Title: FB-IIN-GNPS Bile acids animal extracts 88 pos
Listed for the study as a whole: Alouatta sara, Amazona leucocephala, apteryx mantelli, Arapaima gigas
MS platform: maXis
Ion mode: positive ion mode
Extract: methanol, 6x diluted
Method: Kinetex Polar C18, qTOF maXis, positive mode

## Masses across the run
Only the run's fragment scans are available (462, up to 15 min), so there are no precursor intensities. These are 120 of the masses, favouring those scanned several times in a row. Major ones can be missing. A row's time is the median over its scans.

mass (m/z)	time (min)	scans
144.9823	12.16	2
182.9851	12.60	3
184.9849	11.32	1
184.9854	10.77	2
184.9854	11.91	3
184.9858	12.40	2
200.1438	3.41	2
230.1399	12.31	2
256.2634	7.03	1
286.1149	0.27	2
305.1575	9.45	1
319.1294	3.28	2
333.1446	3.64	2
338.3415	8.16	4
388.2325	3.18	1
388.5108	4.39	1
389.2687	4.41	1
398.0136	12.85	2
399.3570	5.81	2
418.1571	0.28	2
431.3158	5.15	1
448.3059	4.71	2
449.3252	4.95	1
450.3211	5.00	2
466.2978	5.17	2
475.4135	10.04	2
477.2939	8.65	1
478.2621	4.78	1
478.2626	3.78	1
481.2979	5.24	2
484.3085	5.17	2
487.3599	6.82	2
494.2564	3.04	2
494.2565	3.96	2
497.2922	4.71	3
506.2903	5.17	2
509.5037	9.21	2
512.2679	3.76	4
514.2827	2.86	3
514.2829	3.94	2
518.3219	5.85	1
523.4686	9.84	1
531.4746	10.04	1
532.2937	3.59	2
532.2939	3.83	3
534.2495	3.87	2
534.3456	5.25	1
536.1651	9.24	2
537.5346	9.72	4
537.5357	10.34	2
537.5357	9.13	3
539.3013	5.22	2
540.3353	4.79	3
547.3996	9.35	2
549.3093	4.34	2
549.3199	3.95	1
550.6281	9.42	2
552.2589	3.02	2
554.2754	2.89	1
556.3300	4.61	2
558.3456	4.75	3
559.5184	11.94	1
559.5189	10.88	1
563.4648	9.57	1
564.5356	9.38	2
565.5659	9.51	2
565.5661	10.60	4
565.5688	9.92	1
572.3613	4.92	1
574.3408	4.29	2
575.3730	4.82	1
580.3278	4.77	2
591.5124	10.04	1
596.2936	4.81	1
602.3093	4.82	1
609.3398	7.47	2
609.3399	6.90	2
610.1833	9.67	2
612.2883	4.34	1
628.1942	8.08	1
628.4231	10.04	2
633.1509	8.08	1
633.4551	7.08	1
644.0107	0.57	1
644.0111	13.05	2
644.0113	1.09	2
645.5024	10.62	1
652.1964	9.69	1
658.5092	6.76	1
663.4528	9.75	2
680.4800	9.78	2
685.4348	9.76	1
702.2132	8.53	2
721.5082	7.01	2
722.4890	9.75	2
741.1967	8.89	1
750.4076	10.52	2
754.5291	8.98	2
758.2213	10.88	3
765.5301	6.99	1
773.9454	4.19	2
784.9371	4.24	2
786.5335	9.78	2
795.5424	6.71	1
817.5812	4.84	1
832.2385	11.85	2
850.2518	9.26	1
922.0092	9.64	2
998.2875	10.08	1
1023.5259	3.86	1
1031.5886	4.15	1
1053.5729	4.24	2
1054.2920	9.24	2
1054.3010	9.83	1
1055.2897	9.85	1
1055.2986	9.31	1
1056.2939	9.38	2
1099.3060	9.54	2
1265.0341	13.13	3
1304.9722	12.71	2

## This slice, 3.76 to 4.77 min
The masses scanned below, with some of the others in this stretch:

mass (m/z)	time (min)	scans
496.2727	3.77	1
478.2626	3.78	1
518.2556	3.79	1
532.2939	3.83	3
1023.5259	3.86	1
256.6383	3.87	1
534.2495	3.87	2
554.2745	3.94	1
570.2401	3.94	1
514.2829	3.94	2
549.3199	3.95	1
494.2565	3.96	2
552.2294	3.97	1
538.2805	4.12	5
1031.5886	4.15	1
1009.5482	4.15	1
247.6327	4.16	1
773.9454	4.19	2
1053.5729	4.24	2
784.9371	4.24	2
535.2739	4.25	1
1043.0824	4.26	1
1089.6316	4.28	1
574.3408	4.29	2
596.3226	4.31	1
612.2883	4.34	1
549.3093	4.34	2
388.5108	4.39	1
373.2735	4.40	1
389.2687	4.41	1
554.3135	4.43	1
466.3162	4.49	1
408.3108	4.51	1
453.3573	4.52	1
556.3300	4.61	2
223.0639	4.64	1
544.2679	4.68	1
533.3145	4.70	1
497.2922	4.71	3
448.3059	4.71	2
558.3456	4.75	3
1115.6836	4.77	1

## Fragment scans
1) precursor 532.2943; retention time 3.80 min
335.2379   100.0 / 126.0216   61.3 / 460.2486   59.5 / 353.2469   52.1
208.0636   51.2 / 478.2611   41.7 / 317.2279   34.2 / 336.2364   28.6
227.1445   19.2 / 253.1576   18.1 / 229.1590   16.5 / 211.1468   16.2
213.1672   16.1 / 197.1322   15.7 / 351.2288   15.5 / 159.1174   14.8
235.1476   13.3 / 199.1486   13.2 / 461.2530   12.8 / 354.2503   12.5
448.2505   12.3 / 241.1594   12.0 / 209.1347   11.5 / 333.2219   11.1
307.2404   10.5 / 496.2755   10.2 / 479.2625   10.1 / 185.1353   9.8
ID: Ion C26H46NO8S+, likely [M+H]+ of C26H45NO8S; structure open. Estimated probability 0.95. Class: Steroids and steroid derivatives.
Possible structures for C26H45NO8S [M+H]+ (probability): CC(CCC(=O)NCCS(=O)(=O)O)C1CCC2C3C(O)CC4C(O)C(O)CCC4(C)C3CC(O)C12C 0.05 | CC(CCC(=O)NCCS(=O)(=O)O)C1CCC2C3C(O)C(O)C4CC(O)CCC4(C)C3CC(O)C12C (in silico) 0.04 | CC(CCC(=O)NCCS(=O)(=O)O)C1CCC2(O)C3C(O)CC4CC(O)CC(O)C4(C)C3CCC12C 0.04 | other 0.87
Peak formulas, by exact mass: 126.0216 C2H8NO3S+ | 159.1174 C12H15+ | 185.1353 C11H21S+ | 197.1322 C15H17+ | 199.1486 C15H19+ | 208.0636 C7H14NO4S+ | 213.1672 C13H25S+ | 229.1590 C16H21O+ | 235.1476 C18H19+ | 241.1594 C17H21O+ | 333.2219 C24H29O+ | 335.2379 C24H31O+ | 336.2364 C20H34NOS+ (C6H12O7 lost) | 353.2469 C24H33O2+ | 448.2505 C25H38NO4S+ | 460.2486 C23H40O7S+• | 478.2611 C26H40NO5S+ (3 H2O lost)

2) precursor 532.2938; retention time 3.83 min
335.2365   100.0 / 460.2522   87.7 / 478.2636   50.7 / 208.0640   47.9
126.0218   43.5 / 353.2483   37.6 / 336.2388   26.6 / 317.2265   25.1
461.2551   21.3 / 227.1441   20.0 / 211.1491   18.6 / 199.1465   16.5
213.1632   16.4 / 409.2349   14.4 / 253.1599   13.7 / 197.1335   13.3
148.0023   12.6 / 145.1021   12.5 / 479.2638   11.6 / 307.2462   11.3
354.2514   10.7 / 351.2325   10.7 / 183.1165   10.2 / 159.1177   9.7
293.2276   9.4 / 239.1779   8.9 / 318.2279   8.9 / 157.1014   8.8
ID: Ion C26H46NO8S+, likely [M+H]+ of C26H45NO8S; structure open. Estimated probability 0.96.
Possible structures for C26H45NO8S [M+H]+ (probability): CC(CCC(=O)NCCS(=O)(=O)O)C1CCC2(O)C3C(O)CC4CC(O)CC(O)C4(C)C3CCC12C 0.04 | CC(CCC(=O)NCCS(=O)(=O)O)C1CCC2C3C(O)C(O)C4CC(O)CCC4(C)C3CC(O)C12C (in silico) 0.03 | CC(CCC(=O)NCCS(=O)(=O)O)C1CCC2C3C(O)CC4CC(O)CC(O)C4(C)C3CC(O)C12C (in silico) 0.03 | other 0.90
Peak formulas, by exact mass: 126.0218 C2H8NO3S+ | 145.1021 C11H13+ | 157.1014 C12H13+ | 159.1177 C12H15+ | 183.1165 C14H15+ | 197.1335 C15H17+ | 208.0640 C7H14NO4S+ | 211.1491 C16H19+ | 213.1632 C16H21+ | 307.2462 C20H35S+ | 317.2265 C24H29+ | 335.2365 C24H31O+ | 351.2325 C24H31O2+ | 353.2483 C24H33O2+ | 460.2522 C26H38NO4S+ | 478.2636 C26H40NO5S+ (3 H2O lost)

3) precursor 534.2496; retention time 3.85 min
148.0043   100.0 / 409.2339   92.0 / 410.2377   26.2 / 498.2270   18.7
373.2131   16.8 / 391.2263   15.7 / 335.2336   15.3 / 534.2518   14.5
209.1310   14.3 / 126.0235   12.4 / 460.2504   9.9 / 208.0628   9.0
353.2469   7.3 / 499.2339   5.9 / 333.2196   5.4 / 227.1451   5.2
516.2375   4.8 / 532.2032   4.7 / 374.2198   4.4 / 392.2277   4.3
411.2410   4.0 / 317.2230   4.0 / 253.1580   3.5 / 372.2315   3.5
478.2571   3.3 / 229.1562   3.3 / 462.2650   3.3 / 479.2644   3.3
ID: Level 3: related to the [M+Na]+ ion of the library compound, CC(CCC(=O)NCCS(=O)(=O)O)C1CCC2C3C(O)CC4CC(=O)CCC4(C)C3CC(O)C12C, with -H2 (-2.0157 Da). Ion C26H41NNaO7S+, neutral C26H41NO7S. Reads as two fewer hydrogens (one more ring or double bond). Treat the relationship as a lead only.
Peak formulas, by exact mass: 148.0043 C2H7NNaO3S+ | 253.1580 C18H21O+ | 333.2196 C22H30NaO+ | 335.2336 C22H32NaO+ (C4H9NO6S lost) | 353.2469 C24H33O2+ | 391.2263 C21H36NaO3S+ (C5H5NO4 lost) | 409.2339 C24H34NaO4+ (C2H7NO3S lost) | 460.2504 C24H39NNaO4S+ (C2H2O3 lost) | 516.2375 C26H39NNaO6S+ (H2O lost) | 534.2518 precursor

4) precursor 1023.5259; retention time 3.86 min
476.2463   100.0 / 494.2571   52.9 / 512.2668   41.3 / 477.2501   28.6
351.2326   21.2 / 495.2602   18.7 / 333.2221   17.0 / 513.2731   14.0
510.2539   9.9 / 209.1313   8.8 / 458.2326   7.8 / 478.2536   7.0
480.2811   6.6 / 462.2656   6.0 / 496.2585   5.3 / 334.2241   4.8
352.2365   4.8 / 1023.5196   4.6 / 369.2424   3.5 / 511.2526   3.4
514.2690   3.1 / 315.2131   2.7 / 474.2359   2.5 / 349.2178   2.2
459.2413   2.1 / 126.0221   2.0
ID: Comes out with scan 3, and the two masses fit one molecule, C26H41NO7S, as [M+Na]+ there and [2M+H]+ here. The ion is then C52H83N2O14S2+.
Peak formulas, by exact mass: 209.1313 C8H21N2O2S+ | 333.2221 C24H29O+ | 458.2326 C29H32NO4+ | 476.2463 C26H38NO5S+ | 494.2571 C26H40NO6S+ | 496.2585 C22H42NO9S+ | 1023.5196 precursor

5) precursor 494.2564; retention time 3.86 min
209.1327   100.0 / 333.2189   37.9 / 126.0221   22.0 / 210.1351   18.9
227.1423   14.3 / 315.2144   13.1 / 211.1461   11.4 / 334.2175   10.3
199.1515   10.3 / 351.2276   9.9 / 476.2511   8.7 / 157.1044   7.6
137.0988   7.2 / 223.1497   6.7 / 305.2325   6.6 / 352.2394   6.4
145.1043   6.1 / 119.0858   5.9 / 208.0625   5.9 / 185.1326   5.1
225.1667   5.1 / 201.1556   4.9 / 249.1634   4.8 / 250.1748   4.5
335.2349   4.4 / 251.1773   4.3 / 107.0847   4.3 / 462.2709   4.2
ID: Ion formula C26H40NO6S+; adduct and structure open. Estimated probability 0.97.
Possible structures (probability): CC(CCC(=O)NCCS(=O)(=O)O)C1CCC2C3C(O)CC4=CC(=O)CCC4(C)C3CC(O)C12C as [M+H-H2O]+ (in silico) 0.12 | CC(CCC(=O)NCCS(=O)(=O)O)C1CCC2C3C=CC4=CC(=O)CCC4(C)C3CC(O)C12C as [M+H]+ (in silico) 0.09 | other 0.79
Peak formulas, by exact mass: 107.0847 C8H11+ | 119.0858 C9H11+ | 126.0221 C2H8NO3S+ | 145.1043 C8H17S+ | 157.1044 C9H17S+ | 185.1326 C14H17+ | 199.1515 C12H23S+ | 209.1327 C16H17+ | 225.1667 C14H25S+ | 227.1423 C16H19O+ | 249.1634 C19H21+ | 305.2325 C16H33O5+ (C10H7NOS lost) | 315.2144 C21H31S+ (C5H9NO6 lost) | 334.2175 C23H28NO+

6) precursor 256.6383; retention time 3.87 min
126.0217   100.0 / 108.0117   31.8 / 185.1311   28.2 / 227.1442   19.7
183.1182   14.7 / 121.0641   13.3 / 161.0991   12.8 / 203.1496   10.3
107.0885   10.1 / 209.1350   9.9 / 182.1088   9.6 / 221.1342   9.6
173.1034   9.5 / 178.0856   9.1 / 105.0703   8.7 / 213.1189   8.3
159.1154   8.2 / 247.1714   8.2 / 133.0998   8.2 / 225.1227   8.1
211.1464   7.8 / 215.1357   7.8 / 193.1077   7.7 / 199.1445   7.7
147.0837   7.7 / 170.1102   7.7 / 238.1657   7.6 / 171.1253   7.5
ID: Unknown.

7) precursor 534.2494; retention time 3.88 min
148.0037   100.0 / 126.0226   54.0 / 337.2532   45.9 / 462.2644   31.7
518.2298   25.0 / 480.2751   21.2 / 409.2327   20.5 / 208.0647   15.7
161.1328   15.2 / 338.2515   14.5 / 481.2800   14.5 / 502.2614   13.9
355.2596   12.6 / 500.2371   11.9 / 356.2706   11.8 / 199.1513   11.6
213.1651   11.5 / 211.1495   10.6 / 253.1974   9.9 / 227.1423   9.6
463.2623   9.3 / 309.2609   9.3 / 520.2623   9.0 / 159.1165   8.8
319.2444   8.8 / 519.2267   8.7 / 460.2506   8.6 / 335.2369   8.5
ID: Ion C26H41NNaO7S+, likely [M+Na]+ of C26H41NO7S; structure open. A better scan would help confirm this. Estimated probability 0.90.
Peak formulas, by exact mass: 126.0226 C2H8NO3S+ | 159.1165 C12H15+ | 161.1328 C12H17+ | 199.1513 C12H23S+ | 208.0647 C7H14NO4S+ | 211.1495 C11H24NaS+ | 227.1423 C16H19O+ | 253.1974 C16H29S+ | 309.2609 C20H37S+ | 338.2515 C20H36NOS+ (C6H5NaO6 lost) | 355.2596 C22H36NaO2+ (C4H5NO5S lost) | 356.2706 C24H36O2+• | 462.2644 C24H41NNaO4S+ (C2O3 lost) | 518.2298 C26H39NaO7S+•

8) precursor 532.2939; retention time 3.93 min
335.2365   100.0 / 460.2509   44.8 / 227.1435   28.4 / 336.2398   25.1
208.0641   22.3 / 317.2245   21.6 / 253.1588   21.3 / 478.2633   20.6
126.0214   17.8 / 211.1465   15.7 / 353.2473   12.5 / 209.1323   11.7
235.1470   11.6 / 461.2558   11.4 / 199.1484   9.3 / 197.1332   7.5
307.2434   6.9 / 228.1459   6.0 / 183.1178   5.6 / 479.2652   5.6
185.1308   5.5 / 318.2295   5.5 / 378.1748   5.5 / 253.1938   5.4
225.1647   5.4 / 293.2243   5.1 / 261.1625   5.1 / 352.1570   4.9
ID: Ion C26H46NO8S+, likely [M+H]+ of C26H45NO8S; structure open. Estimated probability 0.99. Class: Steroids and steroid derivatives.
Possible structures for C26H45NO8S [M+H]+ (probability): CC(CCC(=O)NCCS(=O)(=O)O)C1CCC2(O)C3C(O)CC4CC(O)CC(O)C4(C)C3CCC12C 0.04 | CC(CCC(=O)NCCS(=O)(=O)O)C1CCC2C3C(O)C(O)C4CC(O)CCC4(C)C3CC(O)C12C (in silico) 0.03 | CC(CCC(=O)NCCS(=O)(=O)O)C1CCC2C3C(O)CC4CC(O)CC(O)C4(C)C3CC(O)C12C (in silico) 0.03 | other 0.90
Peak formulas, by exact mass: 126.0214 C2H8NO3S+ | 183.1178 C14H15+ | 197.1332 C15H17+ | 199.1484 C15H19+ | 208.0641 C7H14NO4S+ | 209.1323 C16H17+ | 225.1647 C17H21+ | 227.1435 C16H19O+ | 253.1588 C18H21O+ | 335.2365 C24H31O+ | 353.2473 C24H33O2+ | 460.2509 C26H38NO4S+ | 478.2633 C26H40NO5S+ (3 H2O lost)

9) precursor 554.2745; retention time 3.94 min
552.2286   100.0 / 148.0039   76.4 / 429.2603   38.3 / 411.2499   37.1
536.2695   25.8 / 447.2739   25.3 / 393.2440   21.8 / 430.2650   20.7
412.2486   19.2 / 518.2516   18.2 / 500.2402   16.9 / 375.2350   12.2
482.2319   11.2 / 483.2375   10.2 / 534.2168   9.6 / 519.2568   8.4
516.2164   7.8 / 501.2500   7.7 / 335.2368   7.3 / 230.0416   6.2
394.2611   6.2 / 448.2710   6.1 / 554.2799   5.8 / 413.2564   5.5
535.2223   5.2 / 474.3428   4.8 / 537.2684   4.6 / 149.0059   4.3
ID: Ion C26H45NNaO8S+, likely [M+Na]+ of C26H45NO8S; structure open. Estimated probability 0.96.
Peak formulas, by exact mass: 148.0039 C2H7NNaO3S+ | 393.2440 C21H38NaO3S+ (C5H7NO5 lost) | 394.2611 C19H40NO5S+ (C7H5NaO3 lost) | 429.2603 C24H38NaO5+ (C2H7NO3S lost) | 483.2375 C23H40NaO7S+ (C3H5NO lost) | 554.2799 precursor

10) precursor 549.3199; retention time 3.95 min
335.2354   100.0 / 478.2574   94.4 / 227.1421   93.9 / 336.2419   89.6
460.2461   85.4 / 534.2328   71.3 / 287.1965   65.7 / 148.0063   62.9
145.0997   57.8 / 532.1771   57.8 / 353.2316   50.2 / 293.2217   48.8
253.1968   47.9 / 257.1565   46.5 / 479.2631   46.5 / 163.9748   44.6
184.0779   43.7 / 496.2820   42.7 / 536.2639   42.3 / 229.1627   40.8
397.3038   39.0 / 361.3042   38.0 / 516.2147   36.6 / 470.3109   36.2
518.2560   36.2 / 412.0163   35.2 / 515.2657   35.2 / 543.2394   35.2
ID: Appears at about the same time as scan 9, and together they fit one molecule, C26H45NO8S, as [M+Na]+ there and [M+NH4]+ here. The ion is then C26H49N2O8S+.

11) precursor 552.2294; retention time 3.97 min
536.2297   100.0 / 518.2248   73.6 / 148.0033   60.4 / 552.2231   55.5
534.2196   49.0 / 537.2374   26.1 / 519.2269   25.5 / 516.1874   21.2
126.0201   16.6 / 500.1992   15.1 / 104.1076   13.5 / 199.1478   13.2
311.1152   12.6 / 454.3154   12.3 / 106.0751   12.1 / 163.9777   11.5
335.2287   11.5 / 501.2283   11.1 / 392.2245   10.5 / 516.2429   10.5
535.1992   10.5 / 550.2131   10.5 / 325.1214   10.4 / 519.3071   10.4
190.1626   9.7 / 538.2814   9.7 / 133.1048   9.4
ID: Precursor loses H2O to 534.2196. By mass alone: 104.1076 C5H14NO+.

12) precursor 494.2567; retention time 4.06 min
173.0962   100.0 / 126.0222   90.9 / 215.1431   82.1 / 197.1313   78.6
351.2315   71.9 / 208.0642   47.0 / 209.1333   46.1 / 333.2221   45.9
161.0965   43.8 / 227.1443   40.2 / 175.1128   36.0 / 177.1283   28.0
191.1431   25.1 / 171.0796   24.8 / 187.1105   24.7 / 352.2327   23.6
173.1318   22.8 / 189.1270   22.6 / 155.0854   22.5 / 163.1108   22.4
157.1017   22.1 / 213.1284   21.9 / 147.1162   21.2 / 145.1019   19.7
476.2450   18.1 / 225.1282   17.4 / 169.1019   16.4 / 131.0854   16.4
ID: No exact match. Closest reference: taurohyocholic acid, CC(CCC(=O)NCCS(=O)(=O)O)C1CCC2C3C(O)C(O)C4CC(O)CCC4(C)C3CCC12C ([M+H-2H2O]+ 480.2778), shifted by +13.9793 (+O -H2). Ion formula C26H40NO6S+. The link is tentative.
Peak formulas, by exact mass: 126.0222 C2H8NO3S+ | 131.0854 C10H11+ | 145.1019 C11H13+ | 147.1162 C11H15+ | 157.1017 C12H13+ | 161.0965 C11H13O+ | 163.1108 C11H15O+ | 171.0796 C12H11O+ | 173.0962 C12H13O+ | 173.1318 C13H17+ | 177.1283 C12H17O+ | 189.1270 C13H17O+ | 208.0642 C7H14NO4S+ | 209.1333 C16H17+ | 213.1284 C15H17O+ | 215.1431 C15H19O+ | 225.1282 C16H17O+ | 333.2221 C24H29O+ | 351.2315 C24H31O2+ | 476.2450 C26H38NO5S+ (H2O lost)

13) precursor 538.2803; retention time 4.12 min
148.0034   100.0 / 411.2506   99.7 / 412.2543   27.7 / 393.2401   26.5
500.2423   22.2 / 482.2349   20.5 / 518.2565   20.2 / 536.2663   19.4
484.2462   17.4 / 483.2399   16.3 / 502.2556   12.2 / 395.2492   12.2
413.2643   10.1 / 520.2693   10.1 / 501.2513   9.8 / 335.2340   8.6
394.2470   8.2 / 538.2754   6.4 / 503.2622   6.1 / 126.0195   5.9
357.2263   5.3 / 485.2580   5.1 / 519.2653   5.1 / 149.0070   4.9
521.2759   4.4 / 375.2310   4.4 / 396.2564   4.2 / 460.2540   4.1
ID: Ion C26H45NNaO7S+, likely [M+Na]+ of C26H45NO7S; structure open. Estimated probability 0.93.
Possible structures for C26H45NO7S [M+Na]+ (probability): taurohyocholic acid, CC(CCC(=O)NCCS(=O)(=O)O)C1CCC2C3C(O)C(O)C4CC(O)CCC4(C)C3CCC12C 0.16 | Taurocholic acid, CC(CCC(=O)NCCS(=O)(=O)O)C1CCC2C3C(O)CC4CC(O)CCC4(C)C3CC(O)C12C 0.12 | CC(CCC(=O)NCCS(=O)(=O)O)C1CCC2C3CC(O)C4CC(O)CCC4(C)C3CC(O)C12C 0.04 | CC(CCC(=O)NCCS(=O)(=O)O)C1CCC2C3C(O)CC4CC(O)CCC4(C)C3C(O)CC12C 0.03 | other 0.65
Peak formulas, by exact mass: 126.0195 C5H4NO3+ | 395.2492 C22H37NO3S+• | 396.2564 C22H38NO3S+ (C4H7NaO4 lost) | 485.2580 C25H41O7S+ (CH4NNa lost) | 520.2693 C26H43NNaO6S+ (H2O lost) | 538.2754 precursor

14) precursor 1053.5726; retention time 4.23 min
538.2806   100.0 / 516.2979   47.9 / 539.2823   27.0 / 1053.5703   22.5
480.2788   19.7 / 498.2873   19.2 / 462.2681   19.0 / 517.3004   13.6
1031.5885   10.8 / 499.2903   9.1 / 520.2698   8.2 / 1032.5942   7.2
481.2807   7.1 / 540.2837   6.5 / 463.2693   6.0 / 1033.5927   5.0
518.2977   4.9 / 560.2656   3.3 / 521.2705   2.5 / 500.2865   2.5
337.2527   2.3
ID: Ion formula C52H90N2NaO14S2+; adduct and structure open.

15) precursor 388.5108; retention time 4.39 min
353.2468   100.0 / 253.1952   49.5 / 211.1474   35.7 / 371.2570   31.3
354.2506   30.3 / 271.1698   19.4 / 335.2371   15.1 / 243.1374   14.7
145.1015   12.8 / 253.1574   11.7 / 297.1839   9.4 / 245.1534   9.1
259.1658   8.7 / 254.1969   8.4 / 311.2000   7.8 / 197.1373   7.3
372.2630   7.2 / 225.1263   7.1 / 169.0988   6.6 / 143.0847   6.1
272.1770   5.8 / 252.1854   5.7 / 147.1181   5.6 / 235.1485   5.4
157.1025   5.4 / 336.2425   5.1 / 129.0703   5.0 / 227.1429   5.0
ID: By mass alone: 145.1015 C11H13+, 129.0703 C10H9+.

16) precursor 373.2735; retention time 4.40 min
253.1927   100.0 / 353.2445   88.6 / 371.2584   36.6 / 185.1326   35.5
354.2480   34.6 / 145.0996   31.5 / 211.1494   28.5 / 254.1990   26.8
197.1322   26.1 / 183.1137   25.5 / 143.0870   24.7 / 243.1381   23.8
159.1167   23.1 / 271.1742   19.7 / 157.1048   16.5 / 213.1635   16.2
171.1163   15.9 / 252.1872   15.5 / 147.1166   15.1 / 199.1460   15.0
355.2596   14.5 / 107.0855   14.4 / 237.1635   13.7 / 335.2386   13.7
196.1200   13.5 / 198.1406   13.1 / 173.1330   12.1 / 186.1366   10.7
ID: Ion formula C24H37O3+; adduct and structure open.

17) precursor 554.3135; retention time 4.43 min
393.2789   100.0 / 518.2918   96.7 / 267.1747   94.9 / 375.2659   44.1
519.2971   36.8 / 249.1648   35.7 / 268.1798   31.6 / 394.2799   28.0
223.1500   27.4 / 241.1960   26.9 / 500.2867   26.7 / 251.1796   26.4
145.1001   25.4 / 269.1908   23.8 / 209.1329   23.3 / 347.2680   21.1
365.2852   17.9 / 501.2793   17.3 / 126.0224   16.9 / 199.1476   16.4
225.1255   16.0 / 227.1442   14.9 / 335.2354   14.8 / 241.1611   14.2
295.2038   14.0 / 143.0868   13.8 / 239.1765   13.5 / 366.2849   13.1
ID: Ion C29H48NO7S+, likely [M+H]+ of C29H47NO7S; structure open. Estimated probability 0.77.
Possible structures for C29H47NO7S [M+H]+ (probability): CC(CCCC(C)C1CCC2C3C(O)CC4=CC(=O)CCC4(C)C3CC(O)C12C)C(=O)NCCS(=O)(=O)O (in silico) 0.17 | other 0.83
Peak formulas, by exact mass: 126.0224 C2H8NO3S+ | 199.1476 C15H19+ | 209.1329 C16H17+ | 241.1611 C14H25OS+ | 241.1960 C18H25+ | 249.1648 C19H21+ | 251.1796 C19H23+ | 267.1747 C19H23O+ | 269.1908 C19H25O+ | 365.2852 C26H37O+ | 366.2849 C18H40NO6+ (C11H8OS lost) | 393.2789 C27H37O2+ | 518.2918 C29H44NO5S+ (2 H2O lost)

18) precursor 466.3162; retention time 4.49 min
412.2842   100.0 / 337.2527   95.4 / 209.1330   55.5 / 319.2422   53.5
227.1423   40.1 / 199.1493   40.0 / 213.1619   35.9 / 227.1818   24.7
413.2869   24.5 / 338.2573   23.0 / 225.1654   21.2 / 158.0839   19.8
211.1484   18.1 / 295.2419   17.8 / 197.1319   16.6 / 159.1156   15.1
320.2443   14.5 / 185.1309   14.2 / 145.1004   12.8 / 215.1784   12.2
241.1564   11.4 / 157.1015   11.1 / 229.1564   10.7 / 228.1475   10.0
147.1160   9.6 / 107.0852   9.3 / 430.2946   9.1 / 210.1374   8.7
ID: [M+H]+ of C26H43NO6, probably glycocholic acid, CC(CCC(=O)NCC(=O)O)C1CCC2C3C(O)CC4CC(O)CCC4(C)C3CC(O)C12C. Estimated probability 0.88.
Possible structures for C26H43NO6 [M+H]+ (probability): glycocholic acid, CC(CCC(=O)NCC(=O)O)C1CCC2C3C(O)CC4CC(O)CCC4(C)C3CC(O)C12C 0.88 | other 0.12
Peak formulas, by exact mass: 107.0852 C8H11+ | 145.1004 C11H13+ | 147.1160 C11H15+ | 157.1015 C12H13+ | 197.1319 C15H17+ | 209.1330 C16H17+ | 211.1484 C16H19+ | 227.1423 C16H19O+ | 319.2422 C24H31+ | 337.2527 C24H33O+ | 412.2842 C26H38NO3+ (3 H2O lost) | 430.2946 C26H40NO4+ (2 H2O lost)

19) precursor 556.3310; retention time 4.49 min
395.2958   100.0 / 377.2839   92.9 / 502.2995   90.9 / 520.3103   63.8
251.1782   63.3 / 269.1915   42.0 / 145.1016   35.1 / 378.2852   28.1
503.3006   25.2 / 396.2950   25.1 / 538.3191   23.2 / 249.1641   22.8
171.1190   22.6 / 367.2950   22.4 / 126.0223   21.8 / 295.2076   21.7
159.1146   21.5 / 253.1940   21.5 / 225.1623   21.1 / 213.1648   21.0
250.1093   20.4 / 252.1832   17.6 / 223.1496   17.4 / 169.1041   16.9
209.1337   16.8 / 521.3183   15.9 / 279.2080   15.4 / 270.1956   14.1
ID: Ion formula C29H50NO7S+; adduct and structure open. Estimated probability 0.99. Class: Steroids and steroid derivatives.
Possible structures for C29H49NO7S [M+H]+ (probability): CC(CCCC(C)C1CCC2C3C(O)CC4CC(=O)CCC4(C)C3CC(O)C12C)C(=O)NCCS(=O)(=O)O (in silico) 0.10 | other 0.90
Peak formulas, by exact mass: 126.0223 C2H8NO3S+ | 145.1016 C11H13+ | 169.1041 C10H17S+ | 249.1641 C19H21+ | 377.2839 C27H37O+ | 395.2958 C27H39O2+ | 396.2950 C19H42NO7+ (C10H8S lost) | 502.2995 C29H44NO4S+ (3 H2O lost) | 520.3103 C29H46NO5S+ (2 H2O lost) | 521.3183 C29H47NO5S+• | 538.3191 C29H48NO6S+ (H2O lost)

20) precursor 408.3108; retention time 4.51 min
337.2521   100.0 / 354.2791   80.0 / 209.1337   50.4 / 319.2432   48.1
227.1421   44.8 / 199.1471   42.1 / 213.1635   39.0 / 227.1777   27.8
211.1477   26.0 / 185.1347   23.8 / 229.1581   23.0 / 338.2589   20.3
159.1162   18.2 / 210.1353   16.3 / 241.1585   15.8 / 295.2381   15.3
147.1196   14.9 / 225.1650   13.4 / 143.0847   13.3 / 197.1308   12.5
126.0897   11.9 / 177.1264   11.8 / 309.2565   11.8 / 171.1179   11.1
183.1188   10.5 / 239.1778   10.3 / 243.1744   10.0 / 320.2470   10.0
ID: Precursor loses 3 H2O to 354.2791. By mass alone: 159.1162 C12H15+.

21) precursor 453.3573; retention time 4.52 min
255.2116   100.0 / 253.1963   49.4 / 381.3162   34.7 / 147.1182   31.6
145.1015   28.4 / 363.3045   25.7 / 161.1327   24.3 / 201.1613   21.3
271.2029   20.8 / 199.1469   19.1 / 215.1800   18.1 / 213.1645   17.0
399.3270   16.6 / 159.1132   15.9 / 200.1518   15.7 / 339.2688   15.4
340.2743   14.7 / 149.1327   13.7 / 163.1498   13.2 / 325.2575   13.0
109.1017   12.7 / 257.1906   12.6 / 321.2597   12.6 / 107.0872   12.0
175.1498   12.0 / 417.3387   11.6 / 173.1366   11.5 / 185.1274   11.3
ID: Ion formula C27H49O5+; adduct and structure open.

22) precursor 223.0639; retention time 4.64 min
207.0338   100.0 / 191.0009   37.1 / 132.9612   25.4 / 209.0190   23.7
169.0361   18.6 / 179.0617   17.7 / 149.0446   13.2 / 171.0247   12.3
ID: Tentative composition C9H19S3+.

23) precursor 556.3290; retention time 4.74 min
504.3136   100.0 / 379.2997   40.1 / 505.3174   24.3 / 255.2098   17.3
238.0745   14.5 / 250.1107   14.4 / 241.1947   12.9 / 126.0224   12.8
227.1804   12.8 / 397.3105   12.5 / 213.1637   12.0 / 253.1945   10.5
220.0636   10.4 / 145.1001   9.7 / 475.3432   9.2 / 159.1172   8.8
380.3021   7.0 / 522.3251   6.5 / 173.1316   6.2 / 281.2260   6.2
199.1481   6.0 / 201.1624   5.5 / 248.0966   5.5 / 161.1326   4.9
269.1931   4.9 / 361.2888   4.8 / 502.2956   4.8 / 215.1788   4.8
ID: Ion formula C29H50NO7S+; adduct and structure open. Estimated probability 0.95.
Peak formulas, by exact mass: 126.0224 C2H8NO3S+ | 159.1172 C12H15+ | 161.1326 C12H17+ | 173.1316 C13H17+ | 199.1481 C15H19+ | 213.1637 C16H21+ | 215.1788 C16H23+ | 220.0636 C8H14NO4S+ | 227.1804 C17H23+ | 238.0745 C8H16NO5S+ | 241.1947 C18H25+ | 250.1107 C10H20NO4S+ | 253.1945 C19H25+ | 255.2098 C19H27+ | 269.1931 C16H29OS+ | 281.2260 C21H29+ | 361.2888 C27H37+ | 379.2997 C27H39O+ | 397.3105 C27H41O2+ | 475.3432 C29H47O5+ (H3NO2S lost)

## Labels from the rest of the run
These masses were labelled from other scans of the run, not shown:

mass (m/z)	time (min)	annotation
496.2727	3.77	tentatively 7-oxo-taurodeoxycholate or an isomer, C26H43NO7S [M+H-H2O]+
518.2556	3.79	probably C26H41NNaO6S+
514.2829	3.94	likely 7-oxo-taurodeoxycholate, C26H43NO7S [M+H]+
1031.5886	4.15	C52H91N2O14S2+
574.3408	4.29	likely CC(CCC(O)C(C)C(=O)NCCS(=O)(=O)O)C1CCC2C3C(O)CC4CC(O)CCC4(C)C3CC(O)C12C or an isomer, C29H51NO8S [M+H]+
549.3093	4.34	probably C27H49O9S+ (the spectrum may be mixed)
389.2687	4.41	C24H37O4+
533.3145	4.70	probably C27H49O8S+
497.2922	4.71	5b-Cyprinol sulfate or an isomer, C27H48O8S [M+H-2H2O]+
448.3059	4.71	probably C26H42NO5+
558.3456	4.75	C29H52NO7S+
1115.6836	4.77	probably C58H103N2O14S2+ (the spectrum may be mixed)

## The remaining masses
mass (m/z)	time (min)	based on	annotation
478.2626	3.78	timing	probably [M+H-2H2O]+ of the molecule that gives 496.2727 (tentatively 7-oxo-taurodeoxycholate or an isomer)
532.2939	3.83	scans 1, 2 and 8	probably C26H45NO8S [M+H]+
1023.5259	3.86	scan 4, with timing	probably [2M+H]+ of the molecule that gives 534.2495 (C26H41NO7S)
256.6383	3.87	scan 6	unlabelled
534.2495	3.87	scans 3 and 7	probably C26H41NO7S [M+Na]+
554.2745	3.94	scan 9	probably C26H45NO8S [M+Na]+
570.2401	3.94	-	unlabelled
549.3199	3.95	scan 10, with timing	probably [M+NH4]+ of the molecule that gives 554.2745 (C26H45NO8S)
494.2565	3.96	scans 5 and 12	C26H40NO6S+
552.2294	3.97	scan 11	unlabelled
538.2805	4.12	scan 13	probably C26H45NO7S [M+Na]+
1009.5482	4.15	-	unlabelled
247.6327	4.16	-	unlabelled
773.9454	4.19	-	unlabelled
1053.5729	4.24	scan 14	probably C52H90N2NaO14S2+
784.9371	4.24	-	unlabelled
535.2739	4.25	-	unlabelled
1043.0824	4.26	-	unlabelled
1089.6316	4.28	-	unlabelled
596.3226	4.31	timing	probably [M+Na]+ of the molecule that gives 574.3408 (C29H51NO8S)
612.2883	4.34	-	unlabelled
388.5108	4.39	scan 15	unlabelled
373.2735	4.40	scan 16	probably C24H37O3+
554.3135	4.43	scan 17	probably C29H47NO7S [M+H]+
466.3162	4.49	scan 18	likely glycocholic acid, C26H43NO6 [M+H]+
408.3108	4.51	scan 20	unlabelled
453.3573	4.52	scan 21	probably C27H49O5+
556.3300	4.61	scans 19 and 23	C29H50NO7S+
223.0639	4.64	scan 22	tentatively C9H19S3+
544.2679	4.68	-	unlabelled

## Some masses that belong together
- At 3.77 min, 2 masses probably come from one molecule, tentatively 7-oxo-taurodeoxycholate or an isomer (C26H43NO7S): 496.2727 [M+H-H2O]+ and 478.2626 [M+H-2H2O]+.
- At 3.87 min, 2 masses probably come from one molecule, C26H41NO7S: 534.2495 [M+Na]+ and 1023.5259 [2M+H]+.
- At 3.94 min, 2 masses probably come from one molecule, C26H45NO8S: 554.2745 [M+Na]+ and 549.3199 [M+NH4]+.
- At 4.29 min, 2 masses probably come from one molecule, likely CC(CCC(O)C(C)C(=O)NCCS(=O)(=O)O)C1CCC2C3C(O)CC4CC(O)CCC4(C)C3CC(O)C12C or an isomer (C29H51NO8S): 574.3408 [M+H]+ and 596.3226 [M+Na]+.